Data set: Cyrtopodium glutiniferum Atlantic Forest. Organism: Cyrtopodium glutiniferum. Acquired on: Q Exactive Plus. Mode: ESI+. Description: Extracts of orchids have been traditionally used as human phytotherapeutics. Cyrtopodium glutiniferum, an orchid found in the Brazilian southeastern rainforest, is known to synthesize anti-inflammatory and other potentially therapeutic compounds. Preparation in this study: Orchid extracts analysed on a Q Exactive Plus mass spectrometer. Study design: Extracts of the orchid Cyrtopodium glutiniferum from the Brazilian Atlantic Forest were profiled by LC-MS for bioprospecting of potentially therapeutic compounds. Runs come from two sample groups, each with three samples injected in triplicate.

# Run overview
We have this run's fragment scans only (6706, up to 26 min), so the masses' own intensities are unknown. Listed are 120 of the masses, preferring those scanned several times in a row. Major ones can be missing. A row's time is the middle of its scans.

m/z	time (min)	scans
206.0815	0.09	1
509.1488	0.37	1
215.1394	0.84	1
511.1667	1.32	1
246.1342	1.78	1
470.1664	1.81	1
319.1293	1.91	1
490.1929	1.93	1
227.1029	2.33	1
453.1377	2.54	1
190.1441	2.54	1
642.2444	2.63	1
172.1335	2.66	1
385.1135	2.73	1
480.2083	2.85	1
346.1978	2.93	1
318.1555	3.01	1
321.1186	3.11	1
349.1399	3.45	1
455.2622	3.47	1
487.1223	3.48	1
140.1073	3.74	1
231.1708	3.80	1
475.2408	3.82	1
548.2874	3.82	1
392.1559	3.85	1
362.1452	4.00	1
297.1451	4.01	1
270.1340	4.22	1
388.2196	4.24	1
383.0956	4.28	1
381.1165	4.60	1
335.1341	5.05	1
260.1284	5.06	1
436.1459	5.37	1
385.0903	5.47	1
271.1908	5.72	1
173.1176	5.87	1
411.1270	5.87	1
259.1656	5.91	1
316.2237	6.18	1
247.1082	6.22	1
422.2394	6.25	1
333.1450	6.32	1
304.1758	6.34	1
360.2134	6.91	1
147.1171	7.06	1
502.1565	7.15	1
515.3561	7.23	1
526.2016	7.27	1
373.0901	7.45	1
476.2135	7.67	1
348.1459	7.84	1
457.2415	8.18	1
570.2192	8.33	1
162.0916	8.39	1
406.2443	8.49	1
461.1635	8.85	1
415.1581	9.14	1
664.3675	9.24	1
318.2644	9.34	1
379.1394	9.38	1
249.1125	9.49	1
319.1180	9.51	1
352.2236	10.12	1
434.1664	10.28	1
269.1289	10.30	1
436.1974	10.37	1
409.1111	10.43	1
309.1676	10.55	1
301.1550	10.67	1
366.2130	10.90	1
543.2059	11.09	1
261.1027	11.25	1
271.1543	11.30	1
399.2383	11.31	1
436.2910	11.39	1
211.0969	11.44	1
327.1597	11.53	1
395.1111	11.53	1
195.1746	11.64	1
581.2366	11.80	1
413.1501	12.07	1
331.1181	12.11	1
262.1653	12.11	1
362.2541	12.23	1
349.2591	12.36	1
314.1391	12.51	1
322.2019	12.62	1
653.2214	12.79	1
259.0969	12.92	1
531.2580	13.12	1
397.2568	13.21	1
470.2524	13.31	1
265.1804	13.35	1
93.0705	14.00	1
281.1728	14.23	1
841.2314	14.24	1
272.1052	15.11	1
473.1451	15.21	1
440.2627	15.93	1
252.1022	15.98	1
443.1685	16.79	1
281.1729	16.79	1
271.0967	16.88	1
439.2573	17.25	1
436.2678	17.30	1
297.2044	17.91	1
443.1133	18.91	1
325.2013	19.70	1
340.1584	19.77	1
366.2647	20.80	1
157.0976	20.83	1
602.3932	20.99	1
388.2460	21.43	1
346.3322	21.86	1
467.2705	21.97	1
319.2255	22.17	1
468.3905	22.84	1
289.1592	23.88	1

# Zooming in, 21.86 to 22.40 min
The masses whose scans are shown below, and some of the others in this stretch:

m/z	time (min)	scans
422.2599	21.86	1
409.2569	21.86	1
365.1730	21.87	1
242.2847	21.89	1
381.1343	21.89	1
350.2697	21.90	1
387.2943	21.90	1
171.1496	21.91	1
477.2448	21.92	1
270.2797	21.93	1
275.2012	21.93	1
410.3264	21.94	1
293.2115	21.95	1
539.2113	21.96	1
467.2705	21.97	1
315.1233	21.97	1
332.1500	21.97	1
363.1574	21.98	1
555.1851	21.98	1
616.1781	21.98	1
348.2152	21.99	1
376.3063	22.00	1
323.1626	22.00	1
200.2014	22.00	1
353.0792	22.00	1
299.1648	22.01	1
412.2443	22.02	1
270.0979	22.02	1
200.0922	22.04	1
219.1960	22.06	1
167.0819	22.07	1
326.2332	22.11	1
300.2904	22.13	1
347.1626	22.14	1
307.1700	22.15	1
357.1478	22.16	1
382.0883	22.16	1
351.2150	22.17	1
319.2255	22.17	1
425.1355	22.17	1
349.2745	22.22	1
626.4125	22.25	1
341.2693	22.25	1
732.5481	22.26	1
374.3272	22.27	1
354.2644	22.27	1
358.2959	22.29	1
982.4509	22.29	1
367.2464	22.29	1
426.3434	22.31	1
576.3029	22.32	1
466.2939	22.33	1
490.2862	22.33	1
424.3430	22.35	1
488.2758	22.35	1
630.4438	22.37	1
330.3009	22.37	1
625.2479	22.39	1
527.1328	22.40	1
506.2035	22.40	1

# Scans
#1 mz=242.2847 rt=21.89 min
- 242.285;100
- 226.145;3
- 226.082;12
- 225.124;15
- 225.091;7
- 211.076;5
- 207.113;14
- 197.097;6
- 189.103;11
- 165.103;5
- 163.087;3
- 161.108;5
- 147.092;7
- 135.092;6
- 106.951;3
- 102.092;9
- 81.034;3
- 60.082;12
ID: Best ion formula, uncertain: C16H36N+.

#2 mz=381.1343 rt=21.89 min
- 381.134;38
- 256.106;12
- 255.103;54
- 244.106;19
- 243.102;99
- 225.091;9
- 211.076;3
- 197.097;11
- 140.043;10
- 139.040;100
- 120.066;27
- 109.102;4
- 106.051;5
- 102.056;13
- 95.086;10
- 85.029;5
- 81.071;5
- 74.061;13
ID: Fragments with one fitting formula: 139.040 C7H7O3+, 120.066 C4H10NO3+, 102.056 C4H8NO2+, 95.086 C7H11+, 74.061 C3H8NO+.

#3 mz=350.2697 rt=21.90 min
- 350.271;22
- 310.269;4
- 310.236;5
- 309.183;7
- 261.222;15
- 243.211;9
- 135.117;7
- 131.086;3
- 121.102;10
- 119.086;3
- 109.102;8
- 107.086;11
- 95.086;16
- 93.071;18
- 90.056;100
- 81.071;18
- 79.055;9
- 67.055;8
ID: A weak lead: FA 18:3 amide of alanine, C21H35NO3, [M+H]+.

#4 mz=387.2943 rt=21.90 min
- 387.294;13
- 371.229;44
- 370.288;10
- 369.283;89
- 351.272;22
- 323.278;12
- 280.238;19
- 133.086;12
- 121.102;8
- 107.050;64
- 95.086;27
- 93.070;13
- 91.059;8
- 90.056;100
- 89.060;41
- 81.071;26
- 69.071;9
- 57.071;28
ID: Best ion formula, uncertain: C21H40NO5+. The selected precursor is its M+1 isotope peak.

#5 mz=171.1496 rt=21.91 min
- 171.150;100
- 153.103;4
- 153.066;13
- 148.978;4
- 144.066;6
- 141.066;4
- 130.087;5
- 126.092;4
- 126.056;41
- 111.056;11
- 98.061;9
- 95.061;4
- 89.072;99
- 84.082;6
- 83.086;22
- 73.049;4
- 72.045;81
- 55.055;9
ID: Fragments: 98.061 C5H8NO+, 89.072 C3H9N2O+, 84.082 C5H10N+, 83.086 C6H11+, 72.045 C3H6NO+, 55.055 C4H7+. C9H19N2O+; most likely C9H18N2O as [M+H]+. No structure assigned.
Candidates for C9H18N2O [M+H]+, with the chance of each: 3-Cyclohexyl-1,1-dimethylurea, CN(C)C(=O)NC1CCCCC1 (0.20); none of these (0.80)

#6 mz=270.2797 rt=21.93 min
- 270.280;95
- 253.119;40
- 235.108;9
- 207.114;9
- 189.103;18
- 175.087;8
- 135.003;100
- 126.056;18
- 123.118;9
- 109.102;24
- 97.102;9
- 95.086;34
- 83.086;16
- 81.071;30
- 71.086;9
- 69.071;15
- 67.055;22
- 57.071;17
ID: Fragments: 109.102 C8H13+, 95.086 C7H11+, 81.071 C6H9+, 67.055 C5H7+. Best ion formula, uncertain: C17H36NO+.

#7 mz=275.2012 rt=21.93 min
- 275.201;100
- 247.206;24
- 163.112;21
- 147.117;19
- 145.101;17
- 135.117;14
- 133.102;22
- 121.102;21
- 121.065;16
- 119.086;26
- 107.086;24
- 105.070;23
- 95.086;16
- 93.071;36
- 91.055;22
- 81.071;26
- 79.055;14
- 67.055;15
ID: The ion is C18H27O2+.

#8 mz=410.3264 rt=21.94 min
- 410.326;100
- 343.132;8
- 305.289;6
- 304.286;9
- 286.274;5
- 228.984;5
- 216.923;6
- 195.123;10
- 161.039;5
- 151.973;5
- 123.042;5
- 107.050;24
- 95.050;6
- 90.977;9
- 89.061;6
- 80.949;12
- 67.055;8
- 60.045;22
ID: Fragments with one fitting formula: 107.050 C7H7O+, 95.050 C6H7O+, 89.061 C4H9O2+. Possible markers: 89.061 (polyethylene glycol unit).

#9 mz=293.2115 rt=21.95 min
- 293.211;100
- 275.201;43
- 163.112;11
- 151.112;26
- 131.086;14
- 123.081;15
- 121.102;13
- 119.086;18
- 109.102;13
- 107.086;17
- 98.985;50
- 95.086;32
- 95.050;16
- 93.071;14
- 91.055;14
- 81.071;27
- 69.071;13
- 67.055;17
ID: Mass differences fit H2O to 275.201. Fragments with one fitting formula: 151.112 C10H15O+, 119.086 C9H11+, 107.086 C8H11+, 95.086 C7H11+, 81.071 C6H9+.

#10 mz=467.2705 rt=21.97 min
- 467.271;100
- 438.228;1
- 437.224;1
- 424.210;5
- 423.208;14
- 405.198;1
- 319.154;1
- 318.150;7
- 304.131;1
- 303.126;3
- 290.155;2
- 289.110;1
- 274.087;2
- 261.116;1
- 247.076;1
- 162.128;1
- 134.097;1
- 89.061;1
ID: Assigned product ions: 423.208 C28H27N2O2+, 318.150 C21H20NO2+, 274.087 C18H12NO2+. C31H35N2O2+; most likely C31H34N2O2 as [M+H]+. No structure assigned.

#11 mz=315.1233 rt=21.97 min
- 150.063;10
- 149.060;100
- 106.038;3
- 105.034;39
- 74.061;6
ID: [M+H]+ of C18H18O5, probably Diethylene glycol dibenzoate, O=C(OCCOCCOC(=O)c1ccccc1)c1ccccc1.
Candidates for C18H18O5 [M+H]+, with the chance of each: Diethylene glycol dibenzoate, O=C(OCCOCCOC(=O)c1ccccc1)c1ccccc1 (0.84); none of these (0.16)

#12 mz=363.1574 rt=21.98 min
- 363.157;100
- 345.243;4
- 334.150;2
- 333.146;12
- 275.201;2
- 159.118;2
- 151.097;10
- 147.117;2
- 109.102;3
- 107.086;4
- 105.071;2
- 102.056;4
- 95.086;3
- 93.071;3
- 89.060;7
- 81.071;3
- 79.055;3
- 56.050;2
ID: Fragments with one fitting formula: 151.097 C6H15O4+, 107.086 C8H11+, 102.056 C4H8NO2+, 93.071 C7H9+, 89.060 C4H9O2+. Possible markers: 89.060 (polyethylene glycol unit).

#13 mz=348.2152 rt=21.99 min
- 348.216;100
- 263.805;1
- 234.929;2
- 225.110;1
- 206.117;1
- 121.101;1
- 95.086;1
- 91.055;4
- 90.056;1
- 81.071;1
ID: Fragments: 206.117 C10H17NNaO2+, 91.055 C7H7+, 81.071 C6H9+. C18H31NNaO4+; most likely C18H31NO4 as [M+Na]+. No structure assigned.

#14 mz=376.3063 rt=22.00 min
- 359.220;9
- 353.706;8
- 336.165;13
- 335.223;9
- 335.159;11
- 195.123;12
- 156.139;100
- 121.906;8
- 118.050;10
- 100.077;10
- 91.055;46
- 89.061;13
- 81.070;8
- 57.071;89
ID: Fragments: 195.123 C8H19O5+, 156.139 C9H18NO+, 118.050 C4H8NO3+, 100.077 C5H10NO+, 91.055 C7H7+, 57.071 C4H9+. Best ion formula, uncertain: C20H42NO5+.

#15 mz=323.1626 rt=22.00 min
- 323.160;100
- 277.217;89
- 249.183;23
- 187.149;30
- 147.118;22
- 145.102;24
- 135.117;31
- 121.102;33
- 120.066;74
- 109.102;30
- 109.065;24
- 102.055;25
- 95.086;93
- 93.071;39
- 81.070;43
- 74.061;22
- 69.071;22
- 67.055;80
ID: Best ion formula, uncertain: C16H28KO4+. Another ion of the same compound would help confirm this.

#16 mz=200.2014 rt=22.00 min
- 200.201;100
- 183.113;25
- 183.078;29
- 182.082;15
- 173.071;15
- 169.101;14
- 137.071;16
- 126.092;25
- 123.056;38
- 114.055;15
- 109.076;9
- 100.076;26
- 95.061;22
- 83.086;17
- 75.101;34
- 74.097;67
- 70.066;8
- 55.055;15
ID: C12H26NO+; most likely C12H25NO as [M+H]+. No structure assigned.

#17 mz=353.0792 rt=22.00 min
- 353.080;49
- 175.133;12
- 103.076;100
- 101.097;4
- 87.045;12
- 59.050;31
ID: Elutes with scan 11, and the two masses fit one molecule, C18H18O5, as [M+H]+ there and [M+K]+ here. [M+K]+ of C18H18O5, probably Diethylene glycol dibenzoate, O=C(OCCOCCOC(=O)c1ccccc1)c1ccccc1. Another ion of the same compound would help confirm this.

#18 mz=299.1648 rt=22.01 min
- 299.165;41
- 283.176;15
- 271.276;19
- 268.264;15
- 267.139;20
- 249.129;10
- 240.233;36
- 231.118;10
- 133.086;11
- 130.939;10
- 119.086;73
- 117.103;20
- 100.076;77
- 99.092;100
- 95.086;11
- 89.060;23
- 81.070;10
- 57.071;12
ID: Mass differences fit CH4O to 267.139. Fragments with one fitting formula: 119.086 C9H11+, 117.103 C5H13N2O+, 100.076 C5H10NO+, 99.092 C5H11N2+, 89.060 C4H9O2+. Possible markers: 89.060 (polyethylene glycol unit).

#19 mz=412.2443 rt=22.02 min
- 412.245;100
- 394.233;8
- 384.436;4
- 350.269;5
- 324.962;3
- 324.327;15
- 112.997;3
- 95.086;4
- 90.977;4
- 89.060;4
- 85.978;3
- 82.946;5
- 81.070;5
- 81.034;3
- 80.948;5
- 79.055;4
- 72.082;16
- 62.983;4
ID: Fragments with one fitting formula: 95.086 C7H11+, 89.060 C4H9O2+, 81.070 C6H9+, 79.055 C6H7+, 72.082 C4H10N+. Possible markers: 89.060 (polyethylene glycol unit).

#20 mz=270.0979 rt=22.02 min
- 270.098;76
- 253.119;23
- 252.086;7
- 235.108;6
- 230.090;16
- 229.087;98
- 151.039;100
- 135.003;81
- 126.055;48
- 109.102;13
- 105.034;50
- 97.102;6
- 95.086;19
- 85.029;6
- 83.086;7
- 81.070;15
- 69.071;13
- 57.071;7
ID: Best ion formula, uncertain: C12H16NO6+. This spectrum alone may not be enough to confirm it.

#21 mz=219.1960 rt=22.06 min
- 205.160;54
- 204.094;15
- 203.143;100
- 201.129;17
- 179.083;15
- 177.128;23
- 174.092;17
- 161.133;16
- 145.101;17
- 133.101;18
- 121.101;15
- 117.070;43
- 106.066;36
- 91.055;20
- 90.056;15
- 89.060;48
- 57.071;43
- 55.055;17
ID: Best ion formula, uncertain: C12H27O3+.

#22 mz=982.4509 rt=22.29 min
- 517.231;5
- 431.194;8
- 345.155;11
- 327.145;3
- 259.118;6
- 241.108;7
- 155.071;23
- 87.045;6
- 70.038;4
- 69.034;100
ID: C44H72NO23+; most likely C44H68O23 as [M+NH4]+. No structure assigned.
Candidates for C44H68O23 [M+NH4]+, with the chance of each: CC(O)CC(=O)OC(C)CC(=O)OC(C)CC(=O)OC(C)CC(=O)OC(C)CC(=O)OC(C)CC(=O)OC(C)CC(=O)OC(C)CC(=O)OC(C)CC(=O)OC(C)CC(=O)OC(C)CC(=O)O (in silico) (0.19); none of these (0.81)

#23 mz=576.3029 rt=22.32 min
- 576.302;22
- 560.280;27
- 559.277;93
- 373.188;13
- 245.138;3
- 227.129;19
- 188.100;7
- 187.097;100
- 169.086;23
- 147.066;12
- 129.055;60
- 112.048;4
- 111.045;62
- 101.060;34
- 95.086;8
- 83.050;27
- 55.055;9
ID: C27H46NO12+; most likely C27H42O12 as [M+NH4]+. No structure assigned.

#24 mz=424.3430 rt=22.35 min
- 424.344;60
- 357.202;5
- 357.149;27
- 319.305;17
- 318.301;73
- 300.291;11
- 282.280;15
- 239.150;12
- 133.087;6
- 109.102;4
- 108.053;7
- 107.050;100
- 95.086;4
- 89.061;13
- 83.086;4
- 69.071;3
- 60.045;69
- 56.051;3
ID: The ion is C25H46NO4+.

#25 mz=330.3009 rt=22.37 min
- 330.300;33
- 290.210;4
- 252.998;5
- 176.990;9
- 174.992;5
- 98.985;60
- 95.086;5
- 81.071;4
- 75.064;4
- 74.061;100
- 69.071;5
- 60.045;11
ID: Fragment formulas: 95.086 C7H11+, 74.061 C3H8NO+, 69.071 C5H9+, 60.045 C2H6NO+. The ion is C19H40NO3+.

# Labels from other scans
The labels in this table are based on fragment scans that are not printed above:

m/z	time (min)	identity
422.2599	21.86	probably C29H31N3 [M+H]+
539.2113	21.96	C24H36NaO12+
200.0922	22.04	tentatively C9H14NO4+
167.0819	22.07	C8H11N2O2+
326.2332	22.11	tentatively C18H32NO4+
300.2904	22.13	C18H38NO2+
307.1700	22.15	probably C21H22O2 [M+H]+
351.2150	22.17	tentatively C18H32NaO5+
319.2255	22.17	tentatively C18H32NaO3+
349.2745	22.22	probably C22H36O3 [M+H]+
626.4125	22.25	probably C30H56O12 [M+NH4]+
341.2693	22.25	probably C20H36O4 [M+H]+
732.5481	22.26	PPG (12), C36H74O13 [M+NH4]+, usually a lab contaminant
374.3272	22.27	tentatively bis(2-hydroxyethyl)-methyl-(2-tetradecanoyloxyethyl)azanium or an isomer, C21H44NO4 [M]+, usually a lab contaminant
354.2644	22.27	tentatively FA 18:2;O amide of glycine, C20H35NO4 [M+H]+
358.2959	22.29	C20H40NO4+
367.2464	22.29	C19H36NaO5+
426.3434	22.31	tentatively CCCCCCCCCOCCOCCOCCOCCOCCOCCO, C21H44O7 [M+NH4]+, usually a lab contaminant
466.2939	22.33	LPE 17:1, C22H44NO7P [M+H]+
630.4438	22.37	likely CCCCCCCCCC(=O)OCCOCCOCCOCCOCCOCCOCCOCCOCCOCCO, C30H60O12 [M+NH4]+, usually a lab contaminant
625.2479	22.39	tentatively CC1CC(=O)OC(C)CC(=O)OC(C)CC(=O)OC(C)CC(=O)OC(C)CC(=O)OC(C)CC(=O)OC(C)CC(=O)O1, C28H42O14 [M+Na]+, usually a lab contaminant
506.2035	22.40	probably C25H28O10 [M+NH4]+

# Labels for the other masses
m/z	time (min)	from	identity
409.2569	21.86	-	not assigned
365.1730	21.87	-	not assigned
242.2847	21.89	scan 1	tentatively C16H36N+
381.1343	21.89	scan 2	not assigned
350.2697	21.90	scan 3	tentatively FA 18:3 amide of alanine, C21H35NO3 [M+H]+
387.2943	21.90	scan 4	perhaps an isotope peak of C21H40NO5+
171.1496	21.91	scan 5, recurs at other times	probably C9H18N2O [M+H]+ (perhaps background, or a peak's tail)
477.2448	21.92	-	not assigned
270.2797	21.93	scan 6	tentatively C17H36NO+
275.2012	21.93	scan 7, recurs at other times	C18H27O2+ (perhaps background, or a peak's tail)
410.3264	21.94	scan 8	not assigned
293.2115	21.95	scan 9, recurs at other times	not assigned (perhaps background, or a peak's tail)
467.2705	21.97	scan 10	probably C31H34N2O2 [M+H]+
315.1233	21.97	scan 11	likely Diethylene glycol dibenzoate, C18H18O5 [M+H]+, usually a lab contaminant
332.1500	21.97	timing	probably [M+NH4]+ of the molecule that gives 315.1233 (likely Diethylene glycol dibenzoate), usually a lab contaminant
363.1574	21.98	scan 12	not assigned
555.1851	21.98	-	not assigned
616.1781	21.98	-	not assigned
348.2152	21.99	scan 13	probably C18H31NO4 [M+Na]+
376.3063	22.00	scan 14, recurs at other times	tentatively C20H42NO5+ (perhaps background, or a peak's tail)
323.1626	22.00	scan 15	tentatively C16H28KO4+
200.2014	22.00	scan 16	probably C12H25NO [M+H]+
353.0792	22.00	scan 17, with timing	probably [M+K]+ of the molecule that gives 315.1233 (likely Diethylene glycol dibenzoate), usually a lab contaminant
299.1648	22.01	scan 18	not assigned
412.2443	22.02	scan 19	not assigned
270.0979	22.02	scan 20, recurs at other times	tentatively C12H16NO6+ (perhaps background, or a peak's tail)
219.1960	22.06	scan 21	tentatively C12H27O3+
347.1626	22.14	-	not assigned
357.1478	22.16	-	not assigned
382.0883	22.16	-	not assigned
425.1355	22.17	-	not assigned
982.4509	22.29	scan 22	probably C44H68O23 [M+NH4]+
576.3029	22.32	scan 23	probably C27H42O12 [M+NH4]+
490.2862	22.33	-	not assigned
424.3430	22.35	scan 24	C25H46NO4+
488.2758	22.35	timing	probably [M+Na]+ of the molecule that gives 466.2939 (LPE 17:1)
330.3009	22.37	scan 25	C19H40NO3+
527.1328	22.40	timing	probably [M+K]+ of the molecule that gives 506.2035 (C25H28O10)

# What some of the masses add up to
- At 21.97 min, 3 masses probably come from one molecule, likely Diethylene glycol dibenzoate (C18H18O5), usually a lab contaminant: 315.1233 [M+H]+, 332.1500 [M+NH4]+ and 353.0792 [M+K]+.
- At 22.33 min, 2 masses probably come from one molecule, LPE 17:1 (C22H44NO7P): 466.2939 [M+H]+ and 488.2758 [M+Na]+.
- At 22.40 min, 2 masses probably come from one molecule, C25H28O10: 506.2035 [M+NH4]+ and 527.1328 [M+K]+.